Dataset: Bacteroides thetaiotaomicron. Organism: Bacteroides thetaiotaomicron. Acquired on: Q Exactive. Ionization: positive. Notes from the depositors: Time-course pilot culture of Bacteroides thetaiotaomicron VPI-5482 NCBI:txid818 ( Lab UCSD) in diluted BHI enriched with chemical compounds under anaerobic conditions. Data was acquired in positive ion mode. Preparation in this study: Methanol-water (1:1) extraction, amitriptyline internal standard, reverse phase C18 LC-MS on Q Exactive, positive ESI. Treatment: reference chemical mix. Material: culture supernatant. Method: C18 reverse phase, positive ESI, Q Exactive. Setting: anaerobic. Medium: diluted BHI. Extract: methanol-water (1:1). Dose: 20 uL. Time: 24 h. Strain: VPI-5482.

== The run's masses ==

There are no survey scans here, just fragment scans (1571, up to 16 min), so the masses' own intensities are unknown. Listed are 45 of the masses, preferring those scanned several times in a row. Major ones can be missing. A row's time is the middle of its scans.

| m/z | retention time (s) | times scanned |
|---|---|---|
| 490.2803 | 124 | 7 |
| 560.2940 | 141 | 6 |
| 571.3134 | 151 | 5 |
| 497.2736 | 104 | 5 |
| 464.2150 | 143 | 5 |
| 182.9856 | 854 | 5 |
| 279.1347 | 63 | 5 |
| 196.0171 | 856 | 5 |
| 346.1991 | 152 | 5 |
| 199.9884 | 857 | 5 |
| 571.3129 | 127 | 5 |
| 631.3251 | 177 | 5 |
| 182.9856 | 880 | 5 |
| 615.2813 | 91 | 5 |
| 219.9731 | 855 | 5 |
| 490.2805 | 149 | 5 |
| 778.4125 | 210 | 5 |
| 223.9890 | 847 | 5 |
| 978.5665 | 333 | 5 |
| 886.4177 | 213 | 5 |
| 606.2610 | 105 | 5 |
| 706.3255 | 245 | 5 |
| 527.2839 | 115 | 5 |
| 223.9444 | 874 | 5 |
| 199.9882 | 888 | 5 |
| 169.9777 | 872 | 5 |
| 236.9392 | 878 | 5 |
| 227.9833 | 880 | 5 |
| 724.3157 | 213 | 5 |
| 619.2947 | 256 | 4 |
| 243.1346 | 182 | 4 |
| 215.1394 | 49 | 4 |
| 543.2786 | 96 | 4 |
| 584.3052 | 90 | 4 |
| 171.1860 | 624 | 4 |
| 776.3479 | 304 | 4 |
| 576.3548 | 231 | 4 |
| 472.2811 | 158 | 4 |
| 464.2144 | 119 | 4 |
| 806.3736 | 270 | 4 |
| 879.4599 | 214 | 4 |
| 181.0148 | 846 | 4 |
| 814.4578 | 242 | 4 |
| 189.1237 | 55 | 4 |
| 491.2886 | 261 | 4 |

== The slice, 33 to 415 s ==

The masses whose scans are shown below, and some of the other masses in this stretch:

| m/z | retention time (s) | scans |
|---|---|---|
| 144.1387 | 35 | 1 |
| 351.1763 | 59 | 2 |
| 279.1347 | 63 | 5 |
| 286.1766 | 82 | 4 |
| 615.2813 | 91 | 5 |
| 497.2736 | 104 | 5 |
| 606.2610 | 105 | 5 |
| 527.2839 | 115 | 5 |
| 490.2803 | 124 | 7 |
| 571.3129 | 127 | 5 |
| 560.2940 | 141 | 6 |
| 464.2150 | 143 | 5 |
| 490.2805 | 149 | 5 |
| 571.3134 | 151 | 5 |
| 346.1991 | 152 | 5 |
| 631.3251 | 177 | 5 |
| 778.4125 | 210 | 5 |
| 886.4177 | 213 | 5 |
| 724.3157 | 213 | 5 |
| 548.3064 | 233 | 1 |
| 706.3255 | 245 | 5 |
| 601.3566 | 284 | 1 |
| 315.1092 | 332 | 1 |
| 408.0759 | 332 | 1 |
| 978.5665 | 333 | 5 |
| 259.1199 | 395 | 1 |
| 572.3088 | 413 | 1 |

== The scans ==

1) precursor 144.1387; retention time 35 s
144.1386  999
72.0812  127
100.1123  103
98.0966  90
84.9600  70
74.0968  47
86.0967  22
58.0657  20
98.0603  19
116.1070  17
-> Likely formula C8H17NO ([M+H]+, ion C8H18NO+). (p = 0.90).
Structure candidates for C8H17NO [M+H]+, most likely first: 3-(diethylamino)butan-2-one, CCN(CC)C(C)C(C)=O 0.13 | none of these 0.87
Assigned peaks: 144.1386 = C8H18NO+ (precursor) | 116.1070 = C6H14NO+ (C2H4 lost) | 100.1123 = C6H14N+ (C2H4O lost) | 98.0966 = C6H12N+ (C2H6O lost) | 86.0967 = C5H12N+ (C3H6O lost) | 74.0968 = C4H12N+ (C4H6O lost) | 72.0812 = C4H10N+ (C4H8O lost) | 58.0657 = C3H8N+ (C5H10O lost)

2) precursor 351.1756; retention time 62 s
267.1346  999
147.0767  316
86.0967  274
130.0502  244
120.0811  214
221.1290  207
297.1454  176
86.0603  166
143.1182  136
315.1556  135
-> Likely formula C14H26N2O8 ([M+H]+, ion C14H27N2O8+). (p = 0.95). Likely class: Carboxylic acids and derivatives.
Assigned peaks: 315.1556 = C14H23N2O6+ (2 H2O lost) | 297.1454 = C14H21N2O5+ (3 H2O lost) | 267.1346 = C13H19N2O4+ | 221.1290 = C12H17N2O2+ | 147.0767 = C5H11N2O3+ | 143.1182 = C7H15N2O+ | 130.0502 = C5H8NO3+ | 120.0811 = C8H10N+ | 86.0967 = C5H12N+ | 86.0603 = C4H8NO+

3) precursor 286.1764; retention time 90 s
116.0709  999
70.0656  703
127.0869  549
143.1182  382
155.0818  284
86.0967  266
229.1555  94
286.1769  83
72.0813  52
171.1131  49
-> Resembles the [M+H]+ spectrum of H-Gly-Gly-Pro-OH (NCC(=O)NCC(=O)N1CCCC1C(=O)O, m/z 230.1135); the precursor differs by +C4H8. Likely C13H23N3O4, observed as [M+H]+. The link is tentative.
Assigned peaks: 286.1769 = C13H24N3O4+ (precursor) | 229.1555 = C11H21N2O3+ (C2H3NO lost) | 171.1131 = C8H15N2O2+ | 155.0818 = C7H11N2O2+ | 143.1182 = C7H15N2O+ | 127.0869 = C6H11N2O+ | 116.0709 = C5H10NO2+ | 70.0656 = C4H8N+

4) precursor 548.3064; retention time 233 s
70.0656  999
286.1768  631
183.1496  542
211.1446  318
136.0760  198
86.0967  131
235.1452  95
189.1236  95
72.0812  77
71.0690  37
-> Ion formula C27H42N5O7+; adduct and structure open. (p = 1.00). Likely class: Polypeptides.
Assigned peaks: 286.1768 = C13H24N3O4+ | 235.1452 = C13H19N2O2+ | 211.1446 = C11H19N2O2+ | 189.1236 = C8H17N2O3+ | 183.1496 = C10H19N2O+ | 136.0760 = C8H10NO+ | 86.0967 = C5H12N+ | 72.0812 = C4H10N+ | 70.0656 = C4H8N+

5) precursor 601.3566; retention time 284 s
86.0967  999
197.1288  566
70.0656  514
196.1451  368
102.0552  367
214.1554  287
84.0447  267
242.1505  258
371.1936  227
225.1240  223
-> Likely formula C27H48N6O9 ([M+H]+, ion C27H49N6O9+). (p = 0.94). Likely class: Carboxylic acids and derivatives.
Assigned peaks: 371.1936 = C16H27N4O6+ | 242.1505 = C11H20N3O3+ | 225.1240 = C11H17N2O3+ | 214.1554 = C10H20N3O2+ | 197.1288 = C10H17N2O2+ | 196.1451 = C10H18N3O+ | 102.0552 = C4H8NO2+ | 86.0967 = C5H12N+ | 84.0447 = C4H6NO+ | 70.0656 = C4H8N+

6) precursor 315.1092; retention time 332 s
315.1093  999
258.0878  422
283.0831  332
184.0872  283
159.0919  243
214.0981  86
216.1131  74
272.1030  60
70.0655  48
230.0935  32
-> Likely formula C15H14N4O4 ([M+H]+, ion C15H15N4O4+). (p = 0.97). Likely class: Pteridines and derivatives.
Assigned peaks: 315.1093 = C15H15N4O4+ (precursor) | 283.0831 = C14H11N4O3+ (CH4O lost) | 272.1030 = C14H14N3O3+ (HNCO lost) | 258.0878 = C13H12N3O3+ (C2H3NO lost) | 230.0935 = C12H12N3O2+ (C3H3NO2 lost) | 216.1131 = C12H14N3O+ (C3HNO3 lost) | 214.0981 = C12H12N3O+ | 184.0872 = C11H10N3+ | 159.0919 = C10H11N2+ | 70.0655 = C4H8N+

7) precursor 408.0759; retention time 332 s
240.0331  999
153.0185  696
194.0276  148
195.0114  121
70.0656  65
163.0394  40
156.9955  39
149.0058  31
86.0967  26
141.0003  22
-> Ion formula C18H18NO8S+; adduct and structure open. (p = 0.95).
Assigned peaks: 240.0331 = C10H10NO4S+ | 195.0114 = C9H7O3S+ | 194.0276 = C9H8NO2S+ | 163.0394 = C9H7O3+ | 153.0185 = C7H5O4+ | 70.0656 = C4H8N+

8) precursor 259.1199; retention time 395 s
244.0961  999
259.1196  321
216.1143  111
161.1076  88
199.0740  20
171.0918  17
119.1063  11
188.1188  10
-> Formula only (level 4): C13H14N4O2, [M+H]+.
Assigned peaks: 259.1196 = C13H15N4O2+ (precursor) | 244.0961 = C12H12N4O2+• | 216.1143 = C12H14N3O+ (HNCO lost) | 161.1076 = C10H13N2+ (C3H2N2O2 lost)

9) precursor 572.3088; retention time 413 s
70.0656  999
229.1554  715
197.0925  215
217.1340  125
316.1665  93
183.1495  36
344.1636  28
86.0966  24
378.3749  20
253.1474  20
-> Likely formula C29H41N5O7 ([M+H]+, ion C29H42N5O7+). (p = 0.94).
Assigned peaks: 316.1665 = C17H22N3O3+ | 229.1554 = C11H21N2O3+ | 217.1340 = C13H17N2O+ | 197.0925 = C9H13N2O3+ | 70.0656 = C4H8N+

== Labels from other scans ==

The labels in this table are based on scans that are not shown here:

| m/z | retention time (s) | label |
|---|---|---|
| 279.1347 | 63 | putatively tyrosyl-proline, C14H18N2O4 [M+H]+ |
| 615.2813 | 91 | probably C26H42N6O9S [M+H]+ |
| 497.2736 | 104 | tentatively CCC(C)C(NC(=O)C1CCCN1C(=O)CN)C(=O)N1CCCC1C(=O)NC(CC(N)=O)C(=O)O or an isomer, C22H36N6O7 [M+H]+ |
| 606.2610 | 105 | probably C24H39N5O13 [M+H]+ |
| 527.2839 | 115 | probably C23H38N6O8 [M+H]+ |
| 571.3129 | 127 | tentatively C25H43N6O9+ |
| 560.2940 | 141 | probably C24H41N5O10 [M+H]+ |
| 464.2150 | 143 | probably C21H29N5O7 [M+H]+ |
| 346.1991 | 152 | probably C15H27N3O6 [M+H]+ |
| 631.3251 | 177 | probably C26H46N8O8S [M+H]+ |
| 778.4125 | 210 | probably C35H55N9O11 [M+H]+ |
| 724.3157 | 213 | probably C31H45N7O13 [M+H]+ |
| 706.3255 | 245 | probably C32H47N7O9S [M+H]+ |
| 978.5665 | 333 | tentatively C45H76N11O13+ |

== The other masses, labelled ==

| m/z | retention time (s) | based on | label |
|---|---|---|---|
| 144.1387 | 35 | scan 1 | probably C8H17NO [M+H]+ |
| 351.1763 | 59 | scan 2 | probably C14H26N2O8 [M+H]+ |
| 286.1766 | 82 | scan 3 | probably C13H23N3O4 [M+H]+ |
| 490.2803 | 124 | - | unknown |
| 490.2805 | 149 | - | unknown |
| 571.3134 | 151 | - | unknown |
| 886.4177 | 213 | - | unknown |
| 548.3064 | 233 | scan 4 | C27H42N5O7+ |
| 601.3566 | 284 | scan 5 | probably C27H48N6O9 [M+H]+ |
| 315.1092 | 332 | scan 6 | probably C15H14N4O4 [M+H]+ |
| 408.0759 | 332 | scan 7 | C18H18NO8S+ |
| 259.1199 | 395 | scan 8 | probably C13H14N4O2 [M+H]+ |
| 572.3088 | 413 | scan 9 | probably C29H41N5O7 [M+H]+ |